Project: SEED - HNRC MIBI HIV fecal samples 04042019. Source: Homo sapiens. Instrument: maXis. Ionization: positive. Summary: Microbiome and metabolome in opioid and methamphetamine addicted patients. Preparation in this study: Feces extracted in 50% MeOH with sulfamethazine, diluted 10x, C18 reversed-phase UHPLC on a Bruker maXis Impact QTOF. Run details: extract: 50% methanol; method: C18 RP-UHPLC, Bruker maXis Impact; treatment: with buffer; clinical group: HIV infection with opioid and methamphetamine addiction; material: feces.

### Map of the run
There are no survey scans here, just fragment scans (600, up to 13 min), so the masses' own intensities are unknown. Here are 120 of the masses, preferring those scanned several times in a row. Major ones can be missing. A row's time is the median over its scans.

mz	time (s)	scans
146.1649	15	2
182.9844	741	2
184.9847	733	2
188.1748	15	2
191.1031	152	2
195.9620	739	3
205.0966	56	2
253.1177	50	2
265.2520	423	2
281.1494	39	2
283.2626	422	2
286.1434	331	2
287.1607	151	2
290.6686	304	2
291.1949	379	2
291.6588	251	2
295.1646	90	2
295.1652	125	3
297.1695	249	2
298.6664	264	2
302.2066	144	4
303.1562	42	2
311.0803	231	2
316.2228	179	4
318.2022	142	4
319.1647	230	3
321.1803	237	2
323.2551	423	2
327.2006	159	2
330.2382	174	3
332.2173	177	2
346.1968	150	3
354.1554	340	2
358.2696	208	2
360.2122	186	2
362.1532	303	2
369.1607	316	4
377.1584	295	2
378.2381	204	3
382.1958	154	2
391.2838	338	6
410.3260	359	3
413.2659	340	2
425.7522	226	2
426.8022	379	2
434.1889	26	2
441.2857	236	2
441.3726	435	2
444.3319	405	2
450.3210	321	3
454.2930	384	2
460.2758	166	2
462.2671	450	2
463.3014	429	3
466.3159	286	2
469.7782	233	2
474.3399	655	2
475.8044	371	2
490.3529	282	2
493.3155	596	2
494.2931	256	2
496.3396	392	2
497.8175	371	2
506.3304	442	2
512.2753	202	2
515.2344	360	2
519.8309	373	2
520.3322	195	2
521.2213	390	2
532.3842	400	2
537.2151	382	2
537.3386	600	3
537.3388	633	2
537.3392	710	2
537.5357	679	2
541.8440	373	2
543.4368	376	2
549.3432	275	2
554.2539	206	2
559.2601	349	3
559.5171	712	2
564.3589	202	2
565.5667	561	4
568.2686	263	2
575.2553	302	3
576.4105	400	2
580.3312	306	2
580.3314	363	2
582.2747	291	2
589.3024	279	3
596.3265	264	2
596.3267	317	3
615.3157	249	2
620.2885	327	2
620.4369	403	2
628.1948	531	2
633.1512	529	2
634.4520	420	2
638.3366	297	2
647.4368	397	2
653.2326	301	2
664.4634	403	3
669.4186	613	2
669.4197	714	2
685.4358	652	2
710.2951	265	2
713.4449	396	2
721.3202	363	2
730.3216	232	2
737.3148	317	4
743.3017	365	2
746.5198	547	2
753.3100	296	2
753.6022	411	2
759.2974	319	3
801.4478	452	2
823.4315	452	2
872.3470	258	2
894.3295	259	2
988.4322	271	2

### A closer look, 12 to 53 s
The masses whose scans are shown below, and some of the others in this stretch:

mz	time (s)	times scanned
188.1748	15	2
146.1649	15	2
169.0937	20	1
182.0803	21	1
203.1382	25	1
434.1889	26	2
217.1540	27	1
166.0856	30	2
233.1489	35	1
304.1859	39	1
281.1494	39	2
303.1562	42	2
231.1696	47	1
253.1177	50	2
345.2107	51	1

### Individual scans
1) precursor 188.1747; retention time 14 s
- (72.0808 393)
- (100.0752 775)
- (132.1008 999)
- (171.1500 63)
Assigned ions: 100.0752 C5H10NO+, 72.0808 C4H10N+. Composition C9H22N3O+; not identified further. Likely class: Carboximidic acids and derivatives.

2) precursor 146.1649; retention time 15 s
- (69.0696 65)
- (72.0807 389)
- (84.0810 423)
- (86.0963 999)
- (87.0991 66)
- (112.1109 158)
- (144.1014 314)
Assigned ions: 86.0963 C5H12N+, 72.0807 C4H10N+, 69.0696 C5H9+. [M+H]+ of C7H19N3, probably spermidine, NCCCCNCCCN. Likely class: Organonitrogen compounds.
Structure candidates for C7H19N3 [M+H]+, most likely first: spermidine, NCCCCNCCCN (88%); something else (12%)

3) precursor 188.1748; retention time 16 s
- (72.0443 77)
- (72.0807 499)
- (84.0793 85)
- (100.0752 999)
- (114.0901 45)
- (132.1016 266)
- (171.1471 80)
Assigned product ions: 100.0752 C5H10NO+, 72.0807 C4H10N+. [M+H]+ of C9H21N3O, probably N1-Acetylspermidine, CC(=O)NCCCNCCCCN. Likely class: Carboximidic acids and derivatives.
Structure candidates for C9H21N3O [M+H]+, most likely first: N1-Acetylspermidine, CC(=O)NCCCNCCCCN (85%); something else (15%)

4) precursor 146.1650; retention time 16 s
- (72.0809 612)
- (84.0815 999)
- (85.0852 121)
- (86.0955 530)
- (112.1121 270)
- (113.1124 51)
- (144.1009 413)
Assigned ions: 86.0955 C5H12N+, 72.0809 C4H10N+. [M+H]+ of C7H19N3: spermidine, NCCCCNCCCN. Some main peaks are unassigned, so the spectrum may be mixed.

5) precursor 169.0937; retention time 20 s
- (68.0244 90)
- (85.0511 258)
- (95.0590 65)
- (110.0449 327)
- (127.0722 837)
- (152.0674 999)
Precursor loses NH3 to 152.0674. Tentatively 2-(4,6-diamino-1,3,5-triazin-2-yl)guanidine, NC(N)=Nc1nc(N)nc(N)n1 (C4H8N8, [M+H]+).
Structure candidates for C4H8N8 [M+H]+, most likely first: 2-(4,6-diamino-1,3,5-triazin-2-yl)guanidine, NC(N)=Nc1nc(N)nc(N)n1 (67%); something else (33%)

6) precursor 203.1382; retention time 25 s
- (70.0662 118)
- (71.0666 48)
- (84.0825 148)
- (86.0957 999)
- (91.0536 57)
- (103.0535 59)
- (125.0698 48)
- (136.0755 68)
Fragments: 136.0755 C8H10NO+, 103.0535 C8H7+, 86.0957 C5H12N+. C9H19N2O3+; most likely C9H18N2O3 as [M+H]+. No structure assigned. Likely class: Carboxylic acids and derivatives.
Structure candidates for C9H18N2O3 [M+H]+, most likely first: Ala-Ile, CCC(C)C(NC(=O)C(C)N)C(=O)O (23%); Ala-Leu, CC(C)CC(NC(=O)C(C)N)C(=O)O (4%); something else (73%)

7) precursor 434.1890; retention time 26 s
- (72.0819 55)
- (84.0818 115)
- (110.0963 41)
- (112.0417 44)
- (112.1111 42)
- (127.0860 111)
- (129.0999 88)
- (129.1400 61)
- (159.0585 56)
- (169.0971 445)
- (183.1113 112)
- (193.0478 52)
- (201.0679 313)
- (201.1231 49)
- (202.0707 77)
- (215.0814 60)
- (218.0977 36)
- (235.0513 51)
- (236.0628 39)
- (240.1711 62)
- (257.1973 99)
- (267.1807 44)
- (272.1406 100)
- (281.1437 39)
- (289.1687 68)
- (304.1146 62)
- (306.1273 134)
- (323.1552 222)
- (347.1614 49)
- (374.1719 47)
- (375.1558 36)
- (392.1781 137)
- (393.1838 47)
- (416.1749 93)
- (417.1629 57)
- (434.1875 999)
Precursor loses NH3 to 417.1629, C2H2O to 392.1781. C17H32N5O4S2+; most likely C17H31N5O4S2 as [M+H]+. No structure assigned. A better scan would help confirm this.

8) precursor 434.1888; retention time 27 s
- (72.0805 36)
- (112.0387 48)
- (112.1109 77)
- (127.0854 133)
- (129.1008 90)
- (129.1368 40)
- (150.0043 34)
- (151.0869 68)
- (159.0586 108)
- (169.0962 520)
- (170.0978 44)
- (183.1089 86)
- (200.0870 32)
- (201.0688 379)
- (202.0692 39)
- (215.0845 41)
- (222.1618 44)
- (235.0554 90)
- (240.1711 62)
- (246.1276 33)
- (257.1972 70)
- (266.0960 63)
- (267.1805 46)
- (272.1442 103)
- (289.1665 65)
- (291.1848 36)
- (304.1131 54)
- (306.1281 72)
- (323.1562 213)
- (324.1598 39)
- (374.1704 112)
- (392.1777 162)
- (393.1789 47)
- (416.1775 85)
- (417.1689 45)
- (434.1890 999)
Precursor loses H2O to 416.1775, C2H2O to 392.1777. Peaks explained: 392.1777 C15H30N5O3S2+, 323.1562 C12H27N4O2S2+, 169.0962 C8H13N2O2+, 127.0854 C6H11N2O+. C17H32N5O4S2+; most likely C17H31N5O4S2 as [M+H]+. No structure assigned. Likely class: Carboxylic acids and derivatives.

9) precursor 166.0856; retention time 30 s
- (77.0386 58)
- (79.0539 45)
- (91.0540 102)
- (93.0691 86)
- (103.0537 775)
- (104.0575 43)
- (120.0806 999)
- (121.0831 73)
Neutral losses: C2H5NO2 (glycine) to 91.0540. Diagnostic: 91.0540 benzyl/tropylium. C9H11NO2, seen as [M+H]+. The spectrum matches Phenylalanine, NC(Cc1ccccc1)C(=O)O (MSI level 2).

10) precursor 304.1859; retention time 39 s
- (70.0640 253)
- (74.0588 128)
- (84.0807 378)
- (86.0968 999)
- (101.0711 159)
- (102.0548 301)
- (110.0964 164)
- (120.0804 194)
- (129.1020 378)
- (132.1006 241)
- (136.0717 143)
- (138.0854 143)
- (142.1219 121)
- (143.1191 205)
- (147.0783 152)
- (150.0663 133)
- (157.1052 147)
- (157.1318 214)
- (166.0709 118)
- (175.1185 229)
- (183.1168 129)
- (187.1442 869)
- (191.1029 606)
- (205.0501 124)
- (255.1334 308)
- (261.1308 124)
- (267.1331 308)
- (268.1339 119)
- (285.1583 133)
Fragment formulas: 187.1442 C9H19N2O2+, 86.0968 C5H12N+, 84.0807 C5H10N+. Best ion formula, uncertain: C13H26N3O5+.
Structure candidates for C13H25N3O5 [M+H]+, most likely first: Thr-Ile-Ala, CCC(C)C(NC(=O)C(N)C(C)O)C(=O)NC(C)C(=O)O (7%); Ala-Thr-Leu, CC(C)CC(NC(=O)C(NC(=O)C(C)N)C(C)O)C(=O)O (6%); Ile-Thr-Ala, CCC(C)C(N)C(=O)NC(C(=O)NC(C)C(=O)O)C(C)O (6%); CCC(C)C(N)C(=O)NC(C)C(=O)NC(CCO)C(=O)O (in silico) (4%); something else (77%)

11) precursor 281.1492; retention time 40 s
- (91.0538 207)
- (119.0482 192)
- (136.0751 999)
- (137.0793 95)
Level 3: C14H20N2O4 | [M+H]+ | Tyrosyl-Valine or isomer | CC(C)C(NC(=O)C(N)Cc1ccc(O)cc1)C(=O)O. Belongs to Organic acids and derivatives > Carboxylic acids and derivatives.

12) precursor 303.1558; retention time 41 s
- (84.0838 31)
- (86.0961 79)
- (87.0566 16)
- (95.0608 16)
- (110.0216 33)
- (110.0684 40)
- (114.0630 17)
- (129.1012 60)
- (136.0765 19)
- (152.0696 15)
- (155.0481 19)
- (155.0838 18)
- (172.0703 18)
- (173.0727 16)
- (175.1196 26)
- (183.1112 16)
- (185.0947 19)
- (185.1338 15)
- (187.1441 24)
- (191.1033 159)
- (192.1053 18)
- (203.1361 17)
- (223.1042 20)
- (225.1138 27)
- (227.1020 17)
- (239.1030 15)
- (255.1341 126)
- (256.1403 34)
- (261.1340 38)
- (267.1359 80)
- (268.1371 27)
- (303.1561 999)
C14H19N6O2+; most likely C14H18N6O2 as [M+H]+. No structure assigned. A better scan would help confirm this.
Structure candidates for C14H18N6O2 [M+H]+, most likely first: Nc1nc(NC2CC2)c2ncn(C=C3CC3(CO)CO)c2n1 (25%); C=CCNc1nc(N)nc2c1ncn2C=C1CC1(CO)CO (4%); something else (71%)

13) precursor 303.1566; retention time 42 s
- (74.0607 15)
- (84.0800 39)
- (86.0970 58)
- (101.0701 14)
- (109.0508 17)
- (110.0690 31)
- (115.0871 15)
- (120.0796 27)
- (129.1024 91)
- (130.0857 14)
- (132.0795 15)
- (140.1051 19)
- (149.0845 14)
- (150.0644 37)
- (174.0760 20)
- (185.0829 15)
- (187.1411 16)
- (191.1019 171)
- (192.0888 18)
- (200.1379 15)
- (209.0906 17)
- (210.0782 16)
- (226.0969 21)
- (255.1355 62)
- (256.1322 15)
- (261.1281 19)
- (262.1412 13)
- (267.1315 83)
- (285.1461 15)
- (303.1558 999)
Best ion formula, uncertain: C14H19N6O2+. A better scan would help confirm this.

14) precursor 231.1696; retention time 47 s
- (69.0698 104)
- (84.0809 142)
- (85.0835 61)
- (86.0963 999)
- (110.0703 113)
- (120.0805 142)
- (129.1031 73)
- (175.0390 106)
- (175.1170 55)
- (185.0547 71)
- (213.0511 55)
Fragments: 86.0963 C5H12N+, 84.0809 C5H10N+, 69.0698 C5H9+. Tentatively H-Ile-Val-OH, CCC(C)C(N)C(=O)NC(C(=O)O)C(C)C or a related isomer (C11H22N2O3, [M+H]+). Likely class: Carboxylic acids and derivatives.
Structure candidates for C11H22N2O3 [M+H]+, most likely first: H-Ile-Val-OH, CCC(C)C(N)C(=O)NC(C(=O)O)C(C)C (48%); Leucylvaline, CC(C)CC(N)C(=O)NC(C(=O)O)C(C)C (6%); something else (46%)

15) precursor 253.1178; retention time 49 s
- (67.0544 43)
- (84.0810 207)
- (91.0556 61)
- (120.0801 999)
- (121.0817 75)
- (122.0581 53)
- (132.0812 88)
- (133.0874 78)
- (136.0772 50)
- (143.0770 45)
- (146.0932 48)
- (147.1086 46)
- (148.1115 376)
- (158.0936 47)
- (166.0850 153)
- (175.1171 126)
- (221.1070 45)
Fragment formulas: 166.0850 C9H12NO2+, 148.1115 C10H14N+, 132.0812 C9H10N+, 84.0810 C5H10N+, 67.0544 C5H7+. Tentatively Ser-phe, NC(CO)C(=O)NC(Cc1ccccc1)C(=O)O or a related isomer (C12H16N2O4, [M+H]+). Likely class: Carboxylic acids and derivatives.
Structure candidates for C12H16N2O4 [M+H]+, most likely first: Ser-phe, NC(CO)C(=O)NC(Cc1ccccc1)C(=O)O (38%); H-Phe-Ser-OH, NC(Cc1ccccc1)C(=O)NC(CO)C(=O)O (3%); something else (59%)

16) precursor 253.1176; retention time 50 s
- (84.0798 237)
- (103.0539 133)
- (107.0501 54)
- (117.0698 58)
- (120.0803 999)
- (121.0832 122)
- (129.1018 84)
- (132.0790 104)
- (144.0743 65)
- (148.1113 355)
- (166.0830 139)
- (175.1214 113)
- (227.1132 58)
Tentatively Ser-phe, NC(CO)C(=O)NC(Cc1ccccc1)C(=O)O or a related isomer (C12H16N2O4, [M+H]+). Likely class: Carboxylic acids and derivatives.
Structure candidates for C12H16N2O4 [M+H]+, most likely first: Ser-phe, NC(CO)C(=O)NC(Cc1ccccc1)C(=O)O (39%); H-Phe-Ser-OH, NC(Cc1ccccc1)C(=O)NC(CO)C(=O)O (3%); something else (58%)

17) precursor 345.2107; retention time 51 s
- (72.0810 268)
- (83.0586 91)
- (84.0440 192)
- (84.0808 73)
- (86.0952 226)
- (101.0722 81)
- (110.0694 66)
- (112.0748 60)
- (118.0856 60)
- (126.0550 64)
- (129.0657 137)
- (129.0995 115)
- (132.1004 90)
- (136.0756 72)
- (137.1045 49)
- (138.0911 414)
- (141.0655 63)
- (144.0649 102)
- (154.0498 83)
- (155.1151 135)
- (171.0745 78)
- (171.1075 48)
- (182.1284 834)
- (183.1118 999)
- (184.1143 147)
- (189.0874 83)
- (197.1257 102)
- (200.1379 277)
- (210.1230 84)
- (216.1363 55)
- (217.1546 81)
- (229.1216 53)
Tentatively Gln-Val-Val, CC(C)C(NC(=O)C(NC(=O)C(N)CCC(N)=O)C(C)C)C(=O)O or a related isomer (C15H28N4O5, [M+H]+).
Structure candidates for C15H28N4O5 [M+H]+, most likely first: Gln-Val-Val, CC(C)C(NC(=O)C(NC(=O)C(N)CCC(N)=O)C(C)C)C(=O)O (39%); something else (61%)

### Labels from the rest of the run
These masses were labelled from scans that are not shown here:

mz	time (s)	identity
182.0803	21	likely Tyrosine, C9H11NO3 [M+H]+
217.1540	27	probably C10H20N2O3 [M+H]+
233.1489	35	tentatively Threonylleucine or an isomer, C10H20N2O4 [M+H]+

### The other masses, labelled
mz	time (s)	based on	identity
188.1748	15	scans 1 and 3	likely N1-Acetylspermidine, C9H21N3O [M+H]+
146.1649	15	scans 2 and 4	likely spermidine, C7H19N3 [M+H]+
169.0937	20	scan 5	tentatively 2-(4,6-diamino-1,3,5-triazin-2-yl)guanidine, C4H8N8 [M+H]+
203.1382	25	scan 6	probably C9H18N2O3 [M+H]+
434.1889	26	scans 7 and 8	probably C17H31N5O4S2 [M+H]+
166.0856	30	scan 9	putatively Phenylalanine, C9H11NO2 [M+H]+
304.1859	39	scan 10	tentatively C13H26N3O5+
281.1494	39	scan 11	tentatively Tyrosyl-Valine or an isomer, C14H20N2O4 [M+H]+
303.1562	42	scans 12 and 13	probably C14H18N6O2 [M+H]+
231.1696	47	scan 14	tentatively H-Ile-Val-OH or an isomer, C11H22N2O3 [M+H]+
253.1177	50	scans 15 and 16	tentatively Ser-phe or an isomer, C12H16N2O4 [M+H]+
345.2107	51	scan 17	tentatively Gln-Val-Val or an isomer, C15H28N4O5 [M+H]+